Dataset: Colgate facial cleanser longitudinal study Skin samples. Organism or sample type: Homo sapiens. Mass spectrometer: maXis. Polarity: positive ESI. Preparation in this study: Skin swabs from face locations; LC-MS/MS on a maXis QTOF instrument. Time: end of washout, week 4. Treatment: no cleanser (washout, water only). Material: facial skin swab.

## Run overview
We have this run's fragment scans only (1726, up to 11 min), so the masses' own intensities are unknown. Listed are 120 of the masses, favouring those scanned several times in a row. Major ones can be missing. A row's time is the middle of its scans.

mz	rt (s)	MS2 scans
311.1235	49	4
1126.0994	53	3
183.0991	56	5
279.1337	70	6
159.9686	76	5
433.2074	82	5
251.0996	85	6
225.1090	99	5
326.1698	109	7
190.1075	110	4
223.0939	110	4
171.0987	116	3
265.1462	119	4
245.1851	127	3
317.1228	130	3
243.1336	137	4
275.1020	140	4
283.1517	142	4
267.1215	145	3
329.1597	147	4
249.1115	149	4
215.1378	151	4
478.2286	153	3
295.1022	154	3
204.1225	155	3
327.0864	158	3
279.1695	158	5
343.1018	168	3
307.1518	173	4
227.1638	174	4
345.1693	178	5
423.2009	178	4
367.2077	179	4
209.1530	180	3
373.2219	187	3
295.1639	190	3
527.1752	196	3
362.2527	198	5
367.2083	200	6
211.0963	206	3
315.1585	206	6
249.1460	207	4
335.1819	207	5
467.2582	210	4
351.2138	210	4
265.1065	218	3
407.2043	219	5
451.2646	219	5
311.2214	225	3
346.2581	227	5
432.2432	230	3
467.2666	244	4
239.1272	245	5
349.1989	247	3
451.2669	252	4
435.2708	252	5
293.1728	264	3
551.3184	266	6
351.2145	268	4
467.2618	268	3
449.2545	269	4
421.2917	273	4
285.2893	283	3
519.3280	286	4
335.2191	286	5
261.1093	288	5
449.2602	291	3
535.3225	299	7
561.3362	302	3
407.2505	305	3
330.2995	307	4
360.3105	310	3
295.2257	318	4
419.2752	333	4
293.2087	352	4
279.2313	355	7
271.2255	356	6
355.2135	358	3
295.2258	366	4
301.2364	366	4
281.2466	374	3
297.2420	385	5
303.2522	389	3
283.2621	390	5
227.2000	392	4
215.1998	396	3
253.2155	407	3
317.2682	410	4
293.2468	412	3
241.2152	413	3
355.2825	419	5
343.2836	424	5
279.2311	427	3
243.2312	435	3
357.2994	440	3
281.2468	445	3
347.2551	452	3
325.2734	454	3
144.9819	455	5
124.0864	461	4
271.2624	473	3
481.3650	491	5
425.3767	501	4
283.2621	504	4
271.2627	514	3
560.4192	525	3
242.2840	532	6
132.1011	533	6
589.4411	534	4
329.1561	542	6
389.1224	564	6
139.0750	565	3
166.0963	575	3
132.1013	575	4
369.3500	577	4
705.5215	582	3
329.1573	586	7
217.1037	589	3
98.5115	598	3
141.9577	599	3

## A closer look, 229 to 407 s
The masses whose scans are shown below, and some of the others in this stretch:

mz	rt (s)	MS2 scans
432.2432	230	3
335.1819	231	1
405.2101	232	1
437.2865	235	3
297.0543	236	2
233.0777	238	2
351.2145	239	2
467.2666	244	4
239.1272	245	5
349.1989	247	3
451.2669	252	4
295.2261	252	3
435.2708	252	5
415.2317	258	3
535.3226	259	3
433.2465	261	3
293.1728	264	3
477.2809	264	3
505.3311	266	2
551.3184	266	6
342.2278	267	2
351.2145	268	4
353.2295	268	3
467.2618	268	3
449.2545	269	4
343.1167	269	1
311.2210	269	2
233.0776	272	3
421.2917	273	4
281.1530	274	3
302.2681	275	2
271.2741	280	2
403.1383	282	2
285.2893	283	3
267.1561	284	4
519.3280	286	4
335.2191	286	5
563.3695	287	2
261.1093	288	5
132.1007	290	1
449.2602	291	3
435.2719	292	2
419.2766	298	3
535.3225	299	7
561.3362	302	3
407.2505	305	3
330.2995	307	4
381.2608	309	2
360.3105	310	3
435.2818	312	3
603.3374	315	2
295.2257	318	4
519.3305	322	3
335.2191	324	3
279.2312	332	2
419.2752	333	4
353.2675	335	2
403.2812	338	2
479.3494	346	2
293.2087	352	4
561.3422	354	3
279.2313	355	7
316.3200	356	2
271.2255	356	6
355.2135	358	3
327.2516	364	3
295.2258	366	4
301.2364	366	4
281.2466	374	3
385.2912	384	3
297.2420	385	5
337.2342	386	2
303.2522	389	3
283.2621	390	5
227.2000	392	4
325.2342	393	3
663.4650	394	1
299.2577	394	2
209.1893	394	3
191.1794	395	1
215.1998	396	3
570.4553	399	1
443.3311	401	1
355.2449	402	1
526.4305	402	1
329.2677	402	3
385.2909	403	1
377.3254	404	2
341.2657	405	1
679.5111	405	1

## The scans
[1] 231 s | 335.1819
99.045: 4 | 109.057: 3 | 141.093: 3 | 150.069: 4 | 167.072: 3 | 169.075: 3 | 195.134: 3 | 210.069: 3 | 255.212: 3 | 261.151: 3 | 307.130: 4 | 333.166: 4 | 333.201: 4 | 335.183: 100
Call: Ion formula probably C17H28NaO5+. This scan alone may not settle the call.

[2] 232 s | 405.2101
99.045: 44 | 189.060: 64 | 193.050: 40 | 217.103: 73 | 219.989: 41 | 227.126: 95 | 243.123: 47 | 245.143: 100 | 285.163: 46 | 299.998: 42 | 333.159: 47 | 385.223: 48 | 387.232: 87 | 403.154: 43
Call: Small ions: 99.045 C5H7O2+.

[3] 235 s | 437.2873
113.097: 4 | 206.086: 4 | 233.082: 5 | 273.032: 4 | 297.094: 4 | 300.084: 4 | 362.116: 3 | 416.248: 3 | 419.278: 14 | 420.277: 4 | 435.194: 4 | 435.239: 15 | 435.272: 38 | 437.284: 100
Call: Mass differences fit H2O to 419.278.

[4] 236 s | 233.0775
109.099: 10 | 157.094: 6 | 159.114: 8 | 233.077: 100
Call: Ion formula probably C11H14NaO4+. This scan alone may not settle the call.

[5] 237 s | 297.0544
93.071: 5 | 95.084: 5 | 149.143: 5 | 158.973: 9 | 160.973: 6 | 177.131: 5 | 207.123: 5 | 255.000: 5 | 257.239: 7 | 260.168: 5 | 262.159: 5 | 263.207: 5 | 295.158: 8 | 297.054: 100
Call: Composition C14H15Cl2N2O+; not identified further. This scan alone may not settle the call.

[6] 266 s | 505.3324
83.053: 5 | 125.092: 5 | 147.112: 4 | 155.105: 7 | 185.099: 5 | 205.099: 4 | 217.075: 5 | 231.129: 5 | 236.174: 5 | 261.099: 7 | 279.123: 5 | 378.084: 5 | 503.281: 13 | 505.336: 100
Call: Composition C24H50NaO9+; not identified further. This ion alone may not settle the call.

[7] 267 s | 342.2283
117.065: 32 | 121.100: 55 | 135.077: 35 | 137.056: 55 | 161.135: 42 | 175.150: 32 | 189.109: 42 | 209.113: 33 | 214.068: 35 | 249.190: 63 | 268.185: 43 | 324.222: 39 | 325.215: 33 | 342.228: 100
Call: Ion formula probably C18H32NO5+. This scan alone may not settle the call. Much of the strong signal is not assigned to this ion.

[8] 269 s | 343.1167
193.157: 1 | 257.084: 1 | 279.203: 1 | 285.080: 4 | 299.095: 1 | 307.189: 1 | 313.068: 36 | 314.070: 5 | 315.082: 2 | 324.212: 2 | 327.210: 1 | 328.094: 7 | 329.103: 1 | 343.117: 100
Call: Likely formula C19H18O6 ([M+H]+, ion C19H19O6+). This scan alone may not settle the call.
Fragment ions:
  m/z 313.068 C17H13O6+
  m/z 329.103 C18H17O6+
  m/z 343.117 C19H19O6+ precursor

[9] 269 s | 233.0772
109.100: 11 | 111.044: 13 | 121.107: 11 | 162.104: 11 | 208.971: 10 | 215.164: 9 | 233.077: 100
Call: Ion formula probably C11H14NaO4+. This scan alone may not settle the call.
Possible structures for C11H14O4 [M+Na]+ (probability):
  3,4-Diethoxybenzoic acid, CCOc1ccc(C(=O)O)cc1OCC 0.07
  2-hydroxy-4-methoxy-6-propylbenzoic acid, CCCc1cc(OC)cc(O)c1C(=O)O 0.03
  other 0.90
Fragment ions:
  m/z 109.100 C8H13+
  m/z 111.044 C6H7O2+
  m/z 233.077 C11H14NaO4+ precursor

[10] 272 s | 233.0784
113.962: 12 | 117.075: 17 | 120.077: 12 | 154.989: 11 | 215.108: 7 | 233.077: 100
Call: Ion formula probably C11H14NaO4+. This scan alone may not settle the call.

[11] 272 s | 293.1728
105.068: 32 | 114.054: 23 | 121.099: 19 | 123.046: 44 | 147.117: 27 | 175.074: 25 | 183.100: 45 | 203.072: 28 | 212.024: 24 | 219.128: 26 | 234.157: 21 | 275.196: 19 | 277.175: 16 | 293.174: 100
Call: Ion formula probably C17H25O4+. This scan alone may not settle the call.

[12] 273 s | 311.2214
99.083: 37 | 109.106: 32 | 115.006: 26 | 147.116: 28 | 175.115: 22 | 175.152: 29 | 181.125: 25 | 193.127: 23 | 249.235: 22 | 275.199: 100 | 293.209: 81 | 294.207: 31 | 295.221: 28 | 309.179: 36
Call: Likely formula C18H30O4 ([M+H]+, ion C18H31O4+). Much of the strong signal is not assigned to this ion.

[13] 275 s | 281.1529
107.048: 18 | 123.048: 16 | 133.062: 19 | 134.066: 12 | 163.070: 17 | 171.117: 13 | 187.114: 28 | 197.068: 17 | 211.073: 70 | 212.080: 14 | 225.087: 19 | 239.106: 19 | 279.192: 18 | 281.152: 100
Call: Ion formula probably C19H21O2+. Much of the strong signal is not assigned to this ion.

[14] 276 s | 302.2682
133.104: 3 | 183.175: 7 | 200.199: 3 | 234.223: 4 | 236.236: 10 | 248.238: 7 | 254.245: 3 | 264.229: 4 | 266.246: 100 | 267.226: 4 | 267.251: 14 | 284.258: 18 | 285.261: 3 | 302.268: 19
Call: Tentatively the lipid SPB 17:1;O3 (C17H35NO3, [M+H]+).
Fragment ions:
  m/z 183.175 C12H23O+
  m/z 236.236 C16H30N+
  m/z 248.238 C17H30N+
  m/z 266.246 C17H32NO+
  m/z 284.258 C17H34NO2+
  m/z 302.268 C17H36NO3+ precursor

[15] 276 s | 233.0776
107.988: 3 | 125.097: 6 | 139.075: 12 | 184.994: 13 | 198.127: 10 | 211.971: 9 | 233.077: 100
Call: Ion formula probably C11H14NaO4+. This scan alone may not settle the call.

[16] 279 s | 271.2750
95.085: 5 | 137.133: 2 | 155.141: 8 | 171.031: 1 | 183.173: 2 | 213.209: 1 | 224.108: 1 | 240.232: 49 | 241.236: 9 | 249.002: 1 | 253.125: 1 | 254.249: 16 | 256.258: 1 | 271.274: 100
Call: Likely formula C16H34N2O ([M+H]+, ion C16H35N2O+).
Fragment ions:
  m/z 95.085 C7H11+
  m/z 137.133 C10H17+
  m/z 183.173 C12H23O+
  m/z 240.232 C15H30NO+
  m/z 254.249 C16H32NO+
  m/z 271.274 C16H35N2O+ precursor

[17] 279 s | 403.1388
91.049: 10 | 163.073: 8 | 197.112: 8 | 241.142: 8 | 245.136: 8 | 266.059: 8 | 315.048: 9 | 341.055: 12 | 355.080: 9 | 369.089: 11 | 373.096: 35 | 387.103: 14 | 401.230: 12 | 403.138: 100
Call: Composition C21H23O8+; not identified further. This scan alone may not settle the call.

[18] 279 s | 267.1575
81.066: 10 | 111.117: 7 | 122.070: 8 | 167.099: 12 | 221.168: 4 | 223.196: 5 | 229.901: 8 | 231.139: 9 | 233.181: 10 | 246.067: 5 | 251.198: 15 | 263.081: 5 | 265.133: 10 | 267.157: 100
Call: Ion formula probably C15H23O4+. This scan alone may not settle the call.

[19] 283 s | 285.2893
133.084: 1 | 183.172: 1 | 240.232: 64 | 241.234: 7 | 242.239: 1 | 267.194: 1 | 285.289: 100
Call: Likely formula C17H36N2O ([M+H]+, ion C17H37N2O+). This scan alone may not settle the call.
Possible structures for C17H36N2O [M+H]+ (probability):
  N-[3-(Dimethylamino)propyl]dodecanamide, CCCCCCCCCCCC(=O)NCCCN(C)C 0.09
  N-[2-(dimethylamino)ethyl]tridecanamide, CCCCCCCCCCCCC(=O)NCCN(C)C 0.04
  N-[3-(ethylamino)propyl]dodecanamide, CCCCCCCCCCCC(=O)NCCCNCC 0.03
  other 0.84
Fragment ions:
  m/z 240.232 C15H30NO+
  m/z 285.289 C17H37N2O+ precursor

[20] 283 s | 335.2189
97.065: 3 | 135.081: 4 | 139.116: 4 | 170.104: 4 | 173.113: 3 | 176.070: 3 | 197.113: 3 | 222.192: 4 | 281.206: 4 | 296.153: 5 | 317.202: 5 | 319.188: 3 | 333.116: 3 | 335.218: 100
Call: Small ions: 135.081 C9H11O+.

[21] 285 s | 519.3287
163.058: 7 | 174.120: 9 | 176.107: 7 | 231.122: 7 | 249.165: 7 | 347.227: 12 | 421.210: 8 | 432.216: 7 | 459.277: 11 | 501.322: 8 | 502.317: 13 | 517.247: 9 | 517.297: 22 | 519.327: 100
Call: Ion formula probably C28H48NaO7+. This scan alone may not settle the call.

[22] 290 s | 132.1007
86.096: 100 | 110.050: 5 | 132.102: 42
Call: Ion formula probably C6H14NO2+. This scan alone may not settle the call.
Possible structures for C6H13NO2 [M+H]+ (probability):
  Leucine, CC(C)CC(N)C(=O)O 0.33
  Isoleucine, CCC(C)C(N)C(=O)O 0.04
  other 0.63
Fragment ions:
  m/z 86.096 C5H12N+
  m/z 132.102 C6H14NO2+ precursor

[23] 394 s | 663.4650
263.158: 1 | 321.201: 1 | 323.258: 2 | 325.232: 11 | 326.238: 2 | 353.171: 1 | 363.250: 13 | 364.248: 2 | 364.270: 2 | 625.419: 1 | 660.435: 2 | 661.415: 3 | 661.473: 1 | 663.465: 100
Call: Likely formula C33H68O11 ([M+Na]+, ion C33H68NaO11+). This ion alone may not settle the call.
Fragment ions:
  m/z 323.258 C20H35O3+
  m/z 325.232 C17H34NaO4+
  m/z 663.465 C33H68NaO11+ precursor

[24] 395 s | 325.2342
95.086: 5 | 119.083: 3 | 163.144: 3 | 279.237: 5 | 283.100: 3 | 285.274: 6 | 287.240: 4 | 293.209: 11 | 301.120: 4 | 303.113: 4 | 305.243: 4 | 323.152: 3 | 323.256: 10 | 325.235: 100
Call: Composition C19H33O4+; not identified further. This scan alone may not settle the call.

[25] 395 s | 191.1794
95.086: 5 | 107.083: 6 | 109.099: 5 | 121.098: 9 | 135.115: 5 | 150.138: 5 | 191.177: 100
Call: Composition C14H23+; not identified further. This scan alone may not settle the call.

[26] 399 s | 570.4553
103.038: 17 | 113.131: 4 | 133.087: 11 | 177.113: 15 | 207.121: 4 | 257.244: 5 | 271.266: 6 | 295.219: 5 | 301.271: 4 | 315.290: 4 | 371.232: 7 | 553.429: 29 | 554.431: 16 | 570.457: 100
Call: Ion formula probably C29H64NO9+. This ion alone may not settle the call.
Fragment ions:
  m/z 103.038 C4H7O3+
  m/z 113.131 C8H17+
  m/z 133.087 C6H13O3+
  m/z 177.113 C8H17O4+
  m/z 207.121 C9H19O5+
  m/z 301.271 C18H37O3+
  m/z 553.429 C29H61O9+
  m/z 570.457 C29H64NO9+ precursor

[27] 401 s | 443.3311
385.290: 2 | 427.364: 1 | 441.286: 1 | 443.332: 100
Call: Likely formula C23H48O6 ([M+Na]+, ion C23H48NaO6+). This ion alone may not settle the call.
Fragment ions:
  m/z 385.290 C20H42NaO5+
  m/z 443.332 C23H48NaO6+ precursor

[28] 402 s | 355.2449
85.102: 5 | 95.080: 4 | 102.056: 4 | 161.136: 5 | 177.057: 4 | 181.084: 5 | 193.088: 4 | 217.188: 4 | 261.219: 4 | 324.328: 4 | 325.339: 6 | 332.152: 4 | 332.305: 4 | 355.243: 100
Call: Small ions: 102.056 C4H8NO2+, 85.102 C6H13+.

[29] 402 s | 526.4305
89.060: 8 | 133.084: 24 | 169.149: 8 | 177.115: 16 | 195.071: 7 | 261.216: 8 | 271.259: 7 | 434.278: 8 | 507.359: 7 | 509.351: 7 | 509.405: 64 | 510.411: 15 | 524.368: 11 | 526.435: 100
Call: Ion formula probably C27H60NO8+. This ion alone may not settle the call.

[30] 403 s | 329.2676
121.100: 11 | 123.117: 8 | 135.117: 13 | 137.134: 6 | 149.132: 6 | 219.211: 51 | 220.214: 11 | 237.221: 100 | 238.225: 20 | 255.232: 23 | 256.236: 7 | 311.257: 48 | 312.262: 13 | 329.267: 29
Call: Likely the lipid MG 16:1 (C19H36O4, [M+H]+).
Fragment ions:
  m/z 121.100 C9H13+
  m/z 123.117 C9H15+
  m/z 135.117 C10H15+
  m/z 137.134 C10H17+
  m/z 149.132 C11H17+
  m/z 219.211 C16H27+
  m/z 237.221 C16H29O+
  m/z 255.232 C16H31O2+
  m/z 311.257 C19H35O3+
  m/z 329.267 C19H37O4+ precursor

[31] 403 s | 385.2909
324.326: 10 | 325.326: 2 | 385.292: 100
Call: Composition C20H42NaO5+; not identified further. This ion alone may not settle the call.

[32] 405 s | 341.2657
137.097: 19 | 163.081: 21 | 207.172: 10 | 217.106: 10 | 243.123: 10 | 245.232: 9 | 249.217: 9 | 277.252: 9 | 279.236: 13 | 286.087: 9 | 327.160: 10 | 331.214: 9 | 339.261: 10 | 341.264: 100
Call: Mass differences fit CH2O2 + H2O to 277.252. Small ions: 137.097 C9H13O+.

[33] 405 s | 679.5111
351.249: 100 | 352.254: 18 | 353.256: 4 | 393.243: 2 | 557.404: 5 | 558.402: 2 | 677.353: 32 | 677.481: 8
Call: Appears at about the same time as scan 30, and together they fit one molecule, C19H36O4, as [M+H]+ there and [2M+Na]+ here. So this ion is probably C38H72NaO8+.
Fragment ions:
  m/z 351.249 C19H36NaO4+

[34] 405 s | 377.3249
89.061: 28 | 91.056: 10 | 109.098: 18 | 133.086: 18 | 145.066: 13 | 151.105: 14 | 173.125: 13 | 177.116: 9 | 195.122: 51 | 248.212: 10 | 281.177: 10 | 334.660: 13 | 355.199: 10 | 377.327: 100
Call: Ion formula probably C21H45O5+.

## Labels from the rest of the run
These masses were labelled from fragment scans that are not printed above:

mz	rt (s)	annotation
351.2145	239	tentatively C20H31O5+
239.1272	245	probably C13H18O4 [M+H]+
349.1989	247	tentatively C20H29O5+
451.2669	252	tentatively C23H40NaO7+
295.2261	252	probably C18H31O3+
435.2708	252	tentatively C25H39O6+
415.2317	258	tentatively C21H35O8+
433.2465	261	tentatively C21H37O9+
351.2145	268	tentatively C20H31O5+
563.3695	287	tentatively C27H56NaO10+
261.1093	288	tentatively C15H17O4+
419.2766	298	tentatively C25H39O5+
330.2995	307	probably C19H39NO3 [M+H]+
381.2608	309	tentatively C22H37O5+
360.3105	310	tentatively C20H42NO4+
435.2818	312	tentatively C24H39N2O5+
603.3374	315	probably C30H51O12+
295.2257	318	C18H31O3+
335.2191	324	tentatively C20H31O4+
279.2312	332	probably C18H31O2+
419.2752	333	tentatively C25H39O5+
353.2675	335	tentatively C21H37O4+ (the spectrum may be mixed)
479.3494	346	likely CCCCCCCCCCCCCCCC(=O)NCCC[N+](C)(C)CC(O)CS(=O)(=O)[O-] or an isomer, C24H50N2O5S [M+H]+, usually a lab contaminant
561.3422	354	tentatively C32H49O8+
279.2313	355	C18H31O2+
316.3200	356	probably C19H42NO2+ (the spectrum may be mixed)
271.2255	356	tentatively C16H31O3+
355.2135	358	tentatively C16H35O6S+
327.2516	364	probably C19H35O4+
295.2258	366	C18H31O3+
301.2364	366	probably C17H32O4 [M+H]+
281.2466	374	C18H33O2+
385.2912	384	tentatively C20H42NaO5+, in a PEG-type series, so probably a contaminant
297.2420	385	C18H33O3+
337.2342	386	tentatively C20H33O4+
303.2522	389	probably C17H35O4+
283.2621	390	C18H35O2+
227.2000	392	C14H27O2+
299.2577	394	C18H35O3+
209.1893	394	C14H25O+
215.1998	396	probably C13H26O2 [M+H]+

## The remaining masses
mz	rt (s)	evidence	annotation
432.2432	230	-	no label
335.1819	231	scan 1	tentatively C17H28NaO5+
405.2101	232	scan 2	no label
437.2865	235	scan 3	no label
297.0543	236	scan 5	probably C14H15Cl2N2O+
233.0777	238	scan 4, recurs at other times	tentatively C11H14NaO4+ (perhaps background, or a peak's tail)
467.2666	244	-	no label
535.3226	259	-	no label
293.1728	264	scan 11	tentatively C17H25O4+
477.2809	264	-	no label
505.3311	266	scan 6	probably C24H50NaO9+
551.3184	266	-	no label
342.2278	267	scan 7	tentatively C18H32NO5+ (the spectrum may be mixed)
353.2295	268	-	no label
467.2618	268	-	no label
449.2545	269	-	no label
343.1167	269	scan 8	probably C19H18O6 [M+H]+
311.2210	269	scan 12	probably C18H30O4 [M+H]+ (the spectrum may be mixed)
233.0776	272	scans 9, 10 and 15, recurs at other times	tentatively C11H14NaO4+ (perhaps background, or a peak's tail)
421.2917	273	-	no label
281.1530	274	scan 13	tentatively C19H21O2+ (the spectrum may be mixed)
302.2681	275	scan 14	tentatively SPB 17:1;O3, C17H35NO3 [M+H]+
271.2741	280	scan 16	probably C16H34N2O [M+H]+
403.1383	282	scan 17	probably C21H23O8+
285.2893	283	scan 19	probably C17H36N2O [M+H]+
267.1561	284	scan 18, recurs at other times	tentatively C15H23O4+ (perhaps background, or a peak's tail)
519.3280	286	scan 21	tentatively C28H48NaO7+
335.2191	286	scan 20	no label
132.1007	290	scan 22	tentatively C6H14NO2+
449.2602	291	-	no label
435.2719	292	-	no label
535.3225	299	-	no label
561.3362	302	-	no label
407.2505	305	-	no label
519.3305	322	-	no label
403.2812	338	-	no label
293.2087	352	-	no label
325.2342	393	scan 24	probably C19H33O4+
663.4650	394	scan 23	probably C33H68O11 [M+Na]+
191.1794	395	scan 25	probably C14H23+
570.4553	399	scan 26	tentatively C29H64NO9+
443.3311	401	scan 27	probably C23H48O6 [M+Na]+
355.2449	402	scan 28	no label
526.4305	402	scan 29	tentatively C27H60NO8+
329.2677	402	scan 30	likely MG 16:1, C19H36O4 [M+H]+
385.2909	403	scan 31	probably C20H42NaO5+, in a PEG-type series, so probably a contaminant
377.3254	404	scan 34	tentatively C21H45O5+
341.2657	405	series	probably an ethoxylated polymer, one of a series with steps of C2H4O
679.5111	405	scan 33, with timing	probably [2M+Na]+ of the molecule that gives 329.2677 (likely MG 16:1)

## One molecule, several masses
- At 402 s, 2 masses probably come from one molecule, likely MG 16:1 (C19H36O4): 329.2677 [M+H]+ and 679.5111 [2M+Na]+.